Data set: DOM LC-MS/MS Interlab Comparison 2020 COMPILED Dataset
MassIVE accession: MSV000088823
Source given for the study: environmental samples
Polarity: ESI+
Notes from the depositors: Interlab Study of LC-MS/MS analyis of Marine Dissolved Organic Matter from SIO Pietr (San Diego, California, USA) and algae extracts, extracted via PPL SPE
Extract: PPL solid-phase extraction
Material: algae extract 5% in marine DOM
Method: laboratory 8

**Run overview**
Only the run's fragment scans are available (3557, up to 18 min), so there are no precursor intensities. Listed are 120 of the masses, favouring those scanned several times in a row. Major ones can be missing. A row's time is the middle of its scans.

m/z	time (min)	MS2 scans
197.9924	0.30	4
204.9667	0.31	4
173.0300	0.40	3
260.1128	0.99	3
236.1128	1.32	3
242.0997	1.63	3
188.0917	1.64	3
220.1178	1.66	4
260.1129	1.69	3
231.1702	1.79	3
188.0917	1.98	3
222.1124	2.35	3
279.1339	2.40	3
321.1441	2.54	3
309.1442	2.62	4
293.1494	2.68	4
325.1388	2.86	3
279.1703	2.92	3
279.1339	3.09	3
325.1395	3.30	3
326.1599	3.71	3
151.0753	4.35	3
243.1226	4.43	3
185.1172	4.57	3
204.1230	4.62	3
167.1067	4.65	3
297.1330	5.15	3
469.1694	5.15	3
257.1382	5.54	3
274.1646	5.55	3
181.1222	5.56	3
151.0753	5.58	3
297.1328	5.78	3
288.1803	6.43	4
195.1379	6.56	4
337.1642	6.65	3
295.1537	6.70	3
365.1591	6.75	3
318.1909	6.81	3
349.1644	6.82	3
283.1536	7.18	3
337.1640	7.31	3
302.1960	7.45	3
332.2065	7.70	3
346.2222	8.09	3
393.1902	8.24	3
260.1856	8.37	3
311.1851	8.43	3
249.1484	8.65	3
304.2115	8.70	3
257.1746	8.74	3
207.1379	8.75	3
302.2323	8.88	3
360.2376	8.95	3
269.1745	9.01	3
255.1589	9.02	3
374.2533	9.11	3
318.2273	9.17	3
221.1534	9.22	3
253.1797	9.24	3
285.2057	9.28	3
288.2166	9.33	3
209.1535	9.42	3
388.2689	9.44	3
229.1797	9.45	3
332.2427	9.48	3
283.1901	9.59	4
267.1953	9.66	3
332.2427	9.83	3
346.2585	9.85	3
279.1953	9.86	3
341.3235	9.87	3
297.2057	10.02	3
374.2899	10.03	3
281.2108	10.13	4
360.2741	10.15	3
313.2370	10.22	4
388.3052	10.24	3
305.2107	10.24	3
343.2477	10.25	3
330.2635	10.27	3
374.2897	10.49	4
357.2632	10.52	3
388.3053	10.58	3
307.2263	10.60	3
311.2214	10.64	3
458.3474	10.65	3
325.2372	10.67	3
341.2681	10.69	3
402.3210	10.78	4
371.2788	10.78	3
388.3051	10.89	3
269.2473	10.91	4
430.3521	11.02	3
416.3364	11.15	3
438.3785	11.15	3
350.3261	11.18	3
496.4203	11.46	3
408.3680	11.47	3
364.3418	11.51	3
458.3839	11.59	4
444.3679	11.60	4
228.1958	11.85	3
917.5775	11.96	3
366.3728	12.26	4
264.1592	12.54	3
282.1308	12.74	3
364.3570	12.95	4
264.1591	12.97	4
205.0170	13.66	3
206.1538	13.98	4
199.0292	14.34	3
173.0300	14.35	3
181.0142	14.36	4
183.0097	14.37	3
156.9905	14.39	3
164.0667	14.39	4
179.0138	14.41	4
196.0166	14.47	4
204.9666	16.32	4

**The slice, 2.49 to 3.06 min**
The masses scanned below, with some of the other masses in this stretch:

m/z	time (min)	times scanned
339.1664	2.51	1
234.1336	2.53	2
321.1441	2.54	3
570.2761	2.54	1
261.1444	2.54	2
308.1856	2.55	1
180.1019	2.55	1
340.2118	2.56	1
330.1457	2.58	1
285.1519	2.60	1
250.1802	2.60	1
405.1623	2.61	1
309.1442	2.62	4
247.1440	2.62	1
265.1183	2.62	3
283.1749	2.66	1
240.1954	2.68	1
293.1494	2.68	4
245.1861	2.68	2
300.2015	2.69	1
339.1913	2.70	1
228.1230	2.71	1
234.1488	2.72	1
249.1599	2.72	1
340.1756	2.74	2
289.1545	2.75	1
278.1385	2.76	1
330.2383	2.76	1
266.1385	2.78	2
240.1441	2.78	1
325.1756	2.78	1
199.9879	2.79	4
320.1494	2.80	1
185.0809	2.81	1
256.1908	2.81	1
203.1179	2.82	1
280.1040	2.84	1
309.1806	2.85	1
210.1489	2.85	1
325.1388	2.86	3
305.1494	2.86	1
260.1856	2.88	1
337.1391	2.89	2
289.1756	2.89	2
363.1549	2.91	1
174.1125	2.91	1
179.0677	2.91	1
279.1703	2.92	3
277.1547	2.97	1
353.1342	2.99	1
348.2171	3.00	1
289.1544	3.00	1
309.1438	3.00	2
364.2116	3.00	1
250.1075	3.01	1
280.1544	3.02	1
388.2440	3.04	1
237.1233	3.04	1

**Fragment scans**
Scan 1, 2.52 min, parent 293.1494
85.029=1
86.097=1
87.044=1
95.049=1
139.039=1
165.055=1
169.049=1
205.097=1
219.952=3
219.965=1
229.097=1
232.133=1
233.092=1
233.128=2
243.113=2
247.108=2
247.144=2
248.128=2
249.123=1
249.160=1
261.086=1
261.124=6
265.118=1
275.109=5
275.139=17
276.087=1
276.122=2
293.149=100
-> The ion is C15H21N2O4+.
Annotated peaks: 85.029 C4H5O2+; 86.097 C5H12N+; 87.044 C4H7O2+; 95.049 C6H7O+; 139.039 C7H7O3+; 165.055 C9H9O3+; 169.049 C8H9O4+; 205.097 C11H13N2O2+; 229.097 C13H13N2O2+; 232.133 C14H18NO2+; 233.092 C12H13N2O3+; 233.128 C13H17N2O2+; 243.113 C14H15N2O2+; 247.108 C13H15N2O3+; 247.144 C14H19N2O2+; 249.160 C14H21N2O2+; 261.124 C14H17N2O3+; 265.118 C13H17N2O4+; 275.139 C15H19N2O3+; 293.149 C15H21N2O4+ precursor

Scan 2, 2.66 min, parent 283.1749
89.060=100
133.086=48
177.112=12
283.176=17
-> Level 2: Hexaethylene glycol | C12H26O7 | [M+H]+ | OCCOCCOCCOCCOCCOCCO.
Annotated peaks: 89.060 C4H9O2+ (*CCOCCO); 133.086 C6H13O3+ (*CCOCCOCCO); 177.112 C8H17O4+ (*CCOCCOCCOCCO); 283.176 C12H27O7+ precursor

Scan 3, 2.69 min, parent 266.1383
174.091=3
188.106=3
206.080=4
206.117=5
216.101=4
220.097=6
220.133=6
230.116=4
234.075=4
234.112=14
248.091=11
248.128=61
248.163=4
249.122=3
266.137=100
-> Ranked ion formulas (unconfirmed): C14H20NO4+ 0.95. If right, neutral C14H19NO4, [M+H]+. Assuming C14H20NO4+: fragments: 248.128 C14H18NO3+, 234.112 C13H16NO3+, 220.133 C13H18NO2+, 220.097 C12H14NO3+, 206.117 C12H16NO2+. Mass differences fit H2O to 248.128, CH4O to 234.112, CH2O2 to 220.133.

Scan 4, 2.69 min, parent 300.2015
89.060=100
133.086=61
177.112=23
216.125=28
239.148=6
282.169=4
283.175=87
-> Elutes with scan 2, and together they fit one molecule, C12H26O7, as [M+H]+ there and [M+NH4]+ here. The ion is then C12H30NO7+.
Annotated peaks: 89.060 C4H9O2+; 133.086 C6H13O3+; 216.125 C10H18NO4+; 283.175 C12H27O7+

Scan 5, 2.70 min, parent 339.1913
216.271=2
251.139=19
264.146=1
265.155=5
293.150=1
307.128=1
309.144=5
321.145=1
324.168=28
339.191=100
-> Ion formula probably C17H27N2O5+.
Annotated peaks: 251.139 C13H19N2O3+; 265.155 C14H21N2O3+; 293.150 C15H21N2O4+; 309.144 C15H21N2O5+; 324.168 C16H24N2O5+•; 339.191 C17H27N2O5+ precursor

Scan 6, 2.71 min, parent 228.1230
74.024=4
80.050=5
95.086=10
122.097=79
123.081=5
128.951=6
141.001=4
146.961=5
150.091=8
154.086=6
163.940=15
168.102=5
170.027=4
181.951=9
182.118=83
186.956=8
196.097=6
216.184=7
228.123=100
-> Ion C11H18NO4+, likely [M+H]+ of C11H17NO4; structure open. Likely class: Carboxylic acids and derivatives.
Candidates for C11H17NO4 [M+H]+, with the chance of each: C=C(C)C1CNC(C(=O)O)C1CC(=O)OC (in silico): 15%; not listed: 85%
Annotated peaks: 74.024 C2H4NO2+; 80.050 C5H6N+; 95.086 C7H11+; 122.097 C8H12N+; 123.081 C8H11O+; 150.091 C9H12NO+; 154.086 C8H12NO2+; 168.102 C9H14NO2+; 182.118 C10H16NO2+; 196.097 C10H14NO3+; 228.123 C11H18NO4+ precursor

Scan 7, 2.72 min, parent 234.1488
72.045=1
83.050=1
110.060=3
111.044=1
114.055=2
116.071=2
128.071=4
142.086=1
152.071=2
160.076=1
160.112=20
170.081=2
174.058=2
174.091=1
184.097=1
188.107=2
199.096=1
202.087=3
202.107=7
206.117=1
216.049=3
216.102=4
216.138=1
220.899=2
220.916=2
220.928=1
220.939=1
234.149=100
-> The ion is C14H20NO2+.
Annotated peaks: 72.045 C3H6NO+; 83.050 C5H7O+; 110.060 C6H8NO+; 111.044 C6H7O2+; 114.055 C5H8NO2+; 116.071 C5H10NO2+; 128.071 C6H10NO2+; 142.086 C7H12NO2+; 152.071 C8H10NO2+; 160.076 C10H10NO+; 160.112 C11H14N+; 174.091 C11H12NO+; 188.107 C12H14NO+; 206.117 C12H16NO2+; 216.138 C14H18NO+; 234.149 C14H20NO2+ precursor

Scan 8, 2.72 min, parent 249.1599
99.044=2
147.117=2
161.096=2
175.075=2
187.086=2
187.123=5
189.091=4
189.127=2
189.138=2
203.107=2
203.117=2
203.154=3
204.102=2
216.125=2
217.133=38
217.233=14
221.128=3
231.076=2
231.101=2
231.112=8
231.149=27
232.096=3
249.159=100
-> The ion is C14H21N2O2+. This ion alone may not settle the call.
Annotated peaks: 99.044 C5H7O2+; 147.117 C11H15+; 161.096 C11H13O+; 175.075 C11H11O2+; 187.086 C11H11N2O+; 187.123 C12H15N2+; 189.091 C12H13O2+; 189.127 C13H17O+; 203.107 C13H15O2+; 203.154 C13H19N2+; 204.102 C12H14NO2+; 217.133 C13H17N2O+; 221.128 C12H17N2O2+; 231.149 C14H19N2O+; 249.159 C14H21N2O2+ precursor

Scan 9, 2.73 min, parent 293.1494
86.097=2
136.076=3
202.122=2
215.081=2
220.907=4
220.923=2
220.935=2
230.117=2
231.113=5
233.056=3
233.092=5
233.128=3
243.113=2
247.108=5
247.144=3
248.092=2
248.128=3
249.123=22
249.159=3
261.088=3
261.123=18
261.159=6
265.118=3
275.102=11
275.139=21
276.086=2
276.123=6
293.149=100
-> The ion is C15H21N2O4+.
Annotated peaks: 86.097 C5H12N+; 136.076 C8H10NO+; 202.122 C13H16NO+; 215.081 C12H11N2O2+; 231.113 C13H15N2O2+; 233.092 C12H13N2O3+; 233.128 C13H17N2O2+; 243.113 C14H15N2O2+; 247.108 C13H15N2O3+; 247.144 C14H19N2O2+; 248.092 C13H14NO4+; 248.128 C14H18NO3+; 249.123 C13H17N2O3+; 261.123 C14H17N2O3+; 265.118 C13H17N2O4+; 275.139 C15H19N2O3+; 276.123 C15H18NO4+; 293.149 C15H21N2O4+ precursor

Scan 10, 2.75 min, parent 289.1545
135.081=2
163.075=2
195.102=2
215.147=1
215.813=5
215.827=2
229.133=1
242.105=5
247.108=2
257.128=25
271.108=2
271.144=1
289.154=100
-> Ion C16H21N2O3+, likely [M+H]+ of C16H20N2O3; structure open.
Annotated peaks: 135.081 C9H11O+; 163.075 C10H11O2+; 195.102 C11H15O3+; 229.133 C14H17N2O+; 242.105 C14H14N2O2+•; 247.108 C13H15N2O3+; 257.128 C15H17N2O2+; 271.144 C16H19N2O2+; 289.154 C16H21N2O3+ precursor

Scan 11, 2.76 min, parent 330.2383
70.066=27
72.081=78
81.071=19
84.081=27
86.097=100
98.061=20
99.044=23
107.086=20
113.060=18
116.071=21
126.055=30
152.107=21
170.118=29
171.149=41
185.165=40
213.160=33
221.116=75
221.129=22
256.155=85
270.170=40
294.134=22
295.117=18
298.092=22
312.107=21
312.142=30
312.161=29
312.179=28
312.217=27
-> Ion formula probably C16H32N3O4+.
Candidates for C16H31N3O4 [M+H]+, with the chance of each: Leu-Val-Val, CC(C)CC(N)C(=O)NC(C(=O)NC(C(=O)O)C(C)C)C(C)C: 12%; Ile-Val-Val, CCC(C)C(N)C(=O)NC(C(=O)NC(C(=O)O)C(C)C)C(C)C: 8%; Val-Val-Ile, CCC(C)C(NC(=O)C(NC(=O)C(N)C(C)C)C(C)C)C(=O)O: 5%; not listed: 75%
Annotated peaks: 70.066 C4H8N+; 72.081 C4H10N+; 81.071 C6H9+; 84.081 C5H10N+; 86.097 C5H12N+; 98.061 C5H8NO+; 99.044 C5H7O2+; 107.086 C8H11+; 113.060 C6H9O2+; 116.071 C5H10NO2+; 126.055 C6H8NO2+; 152.107 C9H14NO+; 170.118 C9H16NO2+; 171.149 C9H19N2O+; 185.165 C10H21N2O+; 213.160 C11H21N2O2+; 256.155 C13H22NO4+; 270.170 C14H24NO4+

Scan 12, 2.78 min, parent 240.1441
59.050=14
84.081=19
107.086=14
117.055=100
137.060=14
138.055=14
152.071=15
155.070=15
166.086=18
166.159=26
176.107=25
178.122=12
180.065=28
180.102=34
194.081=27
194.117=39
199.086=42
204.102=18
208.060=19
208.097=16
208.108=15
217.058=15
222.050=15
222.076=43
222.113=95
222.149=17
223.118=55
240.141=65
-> Ion formula probably C9H22NO6+.

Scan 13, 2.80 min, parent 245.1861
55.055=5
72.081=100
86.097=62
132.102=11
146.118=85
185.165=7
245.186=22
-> Ion C12H25N2O3+, likely [M+H]+ of C12H24N2O3; structure open.
Annotated peaks: 55.055 C4H7+; 72.081 C4H10N+; 86.097 C5H12N+; 132.102 C6H14NO2+; 146.118 C7H16NO2+; 185.165 C10H21N2O+; 245.186 C12H25N2O3+ precursor

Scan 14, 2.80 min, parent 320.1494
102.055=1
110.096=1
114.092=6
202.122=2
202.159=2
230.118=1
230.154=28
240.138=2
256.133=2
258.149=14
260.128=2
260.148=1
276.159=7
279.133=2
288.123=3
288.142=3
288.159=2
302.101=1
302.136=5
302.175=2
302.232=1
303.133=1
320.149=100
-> The ion is C17H22NO5+.
Annotated peaks: 102.055 C4H8NO2+; 110.096 C7H12N+; 114.092 C6H12NO+; 202.122 C13H16NO+; 202.159 C14H20N+; 230.118 C14H16NO2+; 230.154 C15H20NO+; 258.149 C16H20NO2+; 260.128 C15H18NO3+; 276.159 C16H22NO3+; 288.123 C16H18NO4+; 320.149 C17H22NO5+ precursor

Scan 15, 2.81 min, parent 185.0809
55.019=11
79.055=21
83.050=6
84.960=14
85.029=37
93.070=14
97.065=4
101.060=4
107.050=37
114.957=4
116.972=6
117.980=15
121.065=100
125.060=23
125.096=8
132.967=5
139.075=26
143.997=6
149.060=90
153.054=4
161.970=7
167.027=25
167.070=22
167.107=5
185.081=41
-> The ion is C9H13O4+.
Annotated peaks: 55.019 C3H3O+; 79.055 C6H7+; 83.050 C5H7O+; 85.029 C4H5O2+; 93.070 C7H9+; 97.065 C6H9O+; 101.060 C5H9O2+; 107.050 C7H7O+; 121.065 C8H9O+; 125.060 C7H9O2+; 139.075 C8H11O2+; 149.060 C9H9O2+; 153.054 C8H9O3+; 167.070 C9H11O3+; 185.081 C9H13O4+ precursor

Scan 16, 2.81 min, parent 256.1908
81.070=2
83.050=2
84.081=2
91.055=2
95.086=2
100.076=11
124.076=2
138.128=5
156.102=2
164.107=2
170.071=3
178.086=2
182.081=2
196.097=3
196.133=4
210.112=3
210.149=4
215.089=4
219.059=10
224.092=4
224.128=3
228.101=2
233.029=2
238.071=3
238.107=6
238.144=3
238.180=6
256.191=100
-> Ion C14H26NO3+, likely [M+H]+ of C14H25NO3; structure open.

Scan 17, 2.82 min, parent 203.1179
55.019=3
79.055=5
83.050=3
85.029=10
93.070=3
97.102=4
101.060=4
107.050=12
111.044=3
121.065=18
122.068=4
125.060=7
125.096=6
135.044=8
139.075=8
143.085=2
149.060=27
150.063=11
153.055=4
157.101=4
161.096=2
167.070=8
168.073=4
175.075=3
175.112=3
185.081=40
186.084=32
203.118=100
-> Ion formula probably C12H15N2O+. This ion alone may not settle the call.

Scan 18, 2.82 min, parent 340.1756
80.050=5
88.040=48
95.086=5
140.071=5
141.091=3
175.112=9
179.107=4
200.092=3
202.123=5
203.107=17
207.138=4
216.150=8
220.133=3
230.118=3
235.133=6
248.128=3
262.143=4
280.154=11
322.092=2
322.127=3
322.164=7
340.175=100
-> Ion C17H26NO6+, likely [M+H]+ of C17H25NO6; structure open.
Annotated peaks: 80.050 C5H6N+; 88.040 C3H6NO2+; 95.086 C7H11+; 140.071 C7H10NO2+; 141.091 C8H13O2+; 175.112 C12H15O+; 179.107 C11H15O2+; 200.092 C9H14NO4+; 202.123 C13H16NO+; 203.107 C13H15O2+; 207.138 C13H19O2+; 220.133 C13H18NO2+; 230.118 C14H16NO2+; 235.133 C14H19O3+; 248.128 C14H18NO3+; 262.143 C15H20NO3+; 280.154 C15H22NO4+; 340.175 C17H26NO6+ precursor

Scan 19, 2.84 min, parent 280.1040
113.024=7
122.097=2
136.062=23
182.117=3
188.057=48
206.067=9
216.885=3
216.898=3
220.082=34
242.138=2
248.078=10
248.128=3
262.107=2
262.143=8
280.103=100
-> Ion C11H14N5O4+, likely [M+H]+ of C11H13N5O4; structure open.
Candidates for C11H13N5O4 [M+H]+, with the chance of each: COC(=O)CC(Nc1ncnc2nc[nH]c12)C(=O)OC (in silico): 17%; not listed: 83%
Annotated peaks: 113.024 C5H5O3+; 122.097 C8H12N+; 136.062 C5H6N5+; 188.057 C8H6N5O+; 206.067 C8H8N5O2+; 220.082 C9H10N5O2+; 248.078 C10H10N5O3+; 280.103 C11H14N5O4+ precursor

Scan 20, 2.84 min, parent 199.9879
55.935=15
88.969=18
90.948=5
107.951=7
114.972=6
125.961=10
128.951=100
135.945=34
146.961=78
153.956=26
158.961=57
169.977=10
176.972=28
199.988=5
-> Reads as inorganic or metal-containing ion.

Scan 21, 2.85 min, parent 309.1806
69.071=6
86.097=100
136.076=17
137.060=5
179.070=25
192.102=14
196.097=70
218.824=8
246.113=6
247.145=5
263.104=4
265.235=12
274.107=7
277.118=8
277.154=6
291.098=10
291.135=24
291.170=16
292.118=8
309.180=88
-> Ion C16H25N2O4+, likely [M+H]+ of C16H24N2O4; structure open.
Candidates for C16H24N2O4 [M+H]+, with the chance of each: COC(=O)C(Cc1ccc(O)cc1)NC(=O)C(N)CC(C)C: 18%; not listed: 82%
Annotated peaks: 69.071 C5H9+; 86.097 C5H12N+; 136.076 C8H10NO+; 137.060 C8H9O2+; 179.070 C10H11O3+; 192.102 C11H14NO2+; 196.097 C10H14NO3+; 246.113 C14H16NO3+; 247.145 C14H19N2O2+; 291.170 C16H23N2O3+; 309.180 C16H25N2O4+ precursor

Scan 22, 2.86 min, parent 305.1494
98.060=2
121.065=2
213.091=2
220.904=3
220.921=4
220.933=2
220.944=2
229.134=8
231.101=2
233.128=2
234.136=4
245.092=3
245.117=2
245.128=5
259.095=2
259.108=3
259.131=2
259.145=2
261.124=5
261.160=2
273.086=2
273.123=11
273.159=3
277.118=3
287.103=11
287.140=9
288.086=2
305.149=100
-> Ion C16H21N2O4+, likely [M+H]+ of C16H20N2O4; structure open.
Annotated peaks: 98.060 C5H8NO+; 121.065 C8H9O+; 213.091 C14H13O2+; 229.134 C14H17N2O+; 233.128 C13H17N2O2+; 234.136 C13H18N2O2+•; 245.092 C13H13N2O3+; 245.117 C15H17O3+; 245.128 C14H17N2O2+; 259.108 C14H15N2O3+; 259.145 C15H19N2O2+; 261.124 C14H17N2O3+; 261.160 C15H21N2O2+; 273.123 C15H17N2O3+; 287.140 C16H19N2O3+; 305.149 C16H21N2O4+ precursor

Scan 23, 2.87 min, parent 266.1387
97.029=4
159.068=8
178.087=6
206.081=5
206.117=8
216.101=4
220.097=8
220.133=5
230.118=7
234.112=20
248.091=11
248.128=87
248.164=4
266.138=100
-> The ion is C14H20NO4+.
Annotated peaks: 97.029 C5H5O2+; 178.087 C10H12NO2+; 206.081 C11H12NO3+; 206.117 C12H16NO2+; 220.097 C12H14NO3+; 230.118 C14H16NO2+; 234.112 C13H16NO3+; 248.128 C14H18NO3+; 266.138 C14H20NO4+ precursor

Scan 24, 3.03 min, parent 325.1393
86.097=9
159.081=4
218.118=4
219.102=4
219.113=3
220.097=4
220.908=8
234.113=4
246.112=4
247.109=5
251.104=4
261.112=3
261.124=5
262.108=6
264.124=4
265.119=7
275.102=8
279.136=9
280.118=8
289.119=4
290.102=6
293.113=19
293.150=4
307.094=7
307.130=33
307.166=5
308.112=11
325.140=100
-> The ion is C15H21N2O6+.
Annotated peaks: 86.097 C5H12N+; 159.081 C11H11O+; 218.118 C13H16NO2+; 219.102 C13H15O3+; 219.113 C12H15N2O2+; 220.097 C12H14NO3+; 234.113 C13H16NO3+; 246.112 C14H16NO3+; 247.109 C13H15N2O3+; 251.104 C12H15N2O4+; 261.124 C14H17N2O3+; 262.108 C14H16NO4+; 264.124 C14H18NO4+; 265.119 C13H17N2O4+; 275.102 C14H15N2O4+; 280.118 C14H18NO5+; 289.119 C15H17N2O4+; 293.113 C14H17N2O5+; 307.130 C15H19N2O5+; 325.140 C15H21N2O6+ precursor

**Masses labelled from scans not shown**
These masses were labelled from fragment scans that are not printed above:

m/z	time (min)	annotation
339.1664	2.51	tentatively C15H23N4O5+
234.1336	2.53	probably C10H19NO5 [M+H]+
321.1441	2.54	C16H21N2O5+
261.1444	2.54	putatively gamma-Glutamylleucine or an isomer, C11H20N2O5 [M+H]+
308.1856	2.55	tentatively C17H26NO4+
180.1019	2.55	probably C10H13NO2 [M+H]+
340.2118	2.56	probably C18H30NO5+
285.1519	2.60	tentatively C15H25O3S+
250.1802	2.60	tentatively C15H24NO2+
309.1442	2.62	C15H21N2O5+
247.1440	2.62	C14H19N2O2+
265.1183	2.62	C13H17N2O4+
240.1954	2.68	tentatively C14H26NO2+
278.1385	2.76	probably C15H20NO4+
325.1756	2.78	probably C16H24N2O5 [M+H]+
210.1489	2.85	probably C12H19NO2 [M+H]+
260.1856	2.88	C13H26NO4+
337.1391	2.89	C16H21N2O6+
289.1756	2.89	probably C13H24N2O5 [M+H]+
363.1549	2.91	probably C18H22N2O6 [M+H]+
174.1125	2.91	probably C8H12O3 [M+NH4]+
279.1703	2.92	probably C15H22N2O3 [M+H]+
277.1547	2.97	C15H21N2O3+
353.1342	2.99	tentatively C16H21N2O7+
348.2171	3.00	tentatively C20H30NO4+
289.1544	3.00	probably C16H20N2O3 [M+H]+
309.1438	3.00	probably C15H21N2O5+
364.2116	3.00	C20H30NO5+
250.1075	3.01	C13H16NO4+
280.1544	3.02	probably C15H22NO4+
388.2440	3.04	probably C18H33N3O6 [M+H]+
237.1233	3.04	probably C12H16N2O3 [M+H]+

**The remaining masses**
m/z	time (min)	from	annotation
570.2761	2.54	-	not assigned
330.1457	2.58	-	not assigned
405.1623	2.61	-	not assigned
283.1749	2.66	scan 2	putatively Hexaethylene glycol, C12H26O7 [M+H]+, usually a lab contaminant
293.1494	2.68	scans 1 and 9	C15H21N2O4+
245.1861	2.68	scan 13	probably C12H24N2O3 [M+H]+
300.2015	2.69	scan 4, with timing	probably [M+NH4]+ of the molecule that gives 283.1749 (putatively Hexaethylene glycol), usually a lab contaminant
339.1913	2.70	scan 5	tentatively C17H27N2O5+
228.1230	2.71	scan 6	probably C11H17NO4 [M+H]+
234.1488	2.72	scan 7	C14H20NO2+
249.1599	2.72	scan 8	probably C14H21N2O2+
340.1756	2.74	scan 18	probably C17H25NO6 [M+H]+
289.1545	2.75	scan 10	probably C16H20N2O3 [M+H]+
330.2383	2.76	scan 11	tentatively C16H32N3O4+
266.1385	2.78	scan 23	C14H20NO4+
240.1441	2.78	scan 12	tentatively C9H22NO6+, in a PEG-type series, so probably a contaminant
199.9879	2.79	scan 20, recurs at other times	probably an inorganic or metal-containing ion (perhaps background, or a peak's tail)
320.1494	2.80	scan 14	C17H22NO5+
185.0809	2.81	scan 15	C9H13O4+
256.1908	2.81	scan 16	probably C14H25NO3 [M+H]+
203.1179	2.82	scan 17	tentatively C12H15N2O+
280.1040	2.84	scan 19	probably C11H13N5O4 [M+H]+
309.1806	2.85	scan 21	probably C16H24N2O4 [M+H]+
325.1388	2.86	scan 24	C15H21N2O6+
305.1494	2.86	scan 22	probably C16H20N2O4 [M+H]+
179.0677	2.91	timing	probably [M+Na]+ of the molecule that gives 174.1125 (C8H12O3)

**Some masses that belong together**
- At 2.66 min, 2 masses probably come from one molecule, putatively Hexaethylene glycol (C12H26O7), usually a lab contaminant: 283.1749 [M+H]+ and 300.2015 [M+NH4]+.
- At 2.91 min, 2 masses probably come from one molecule, C8H12O3: 174.1125 [M+NH4]+ and 179.0677 [M+Na]+.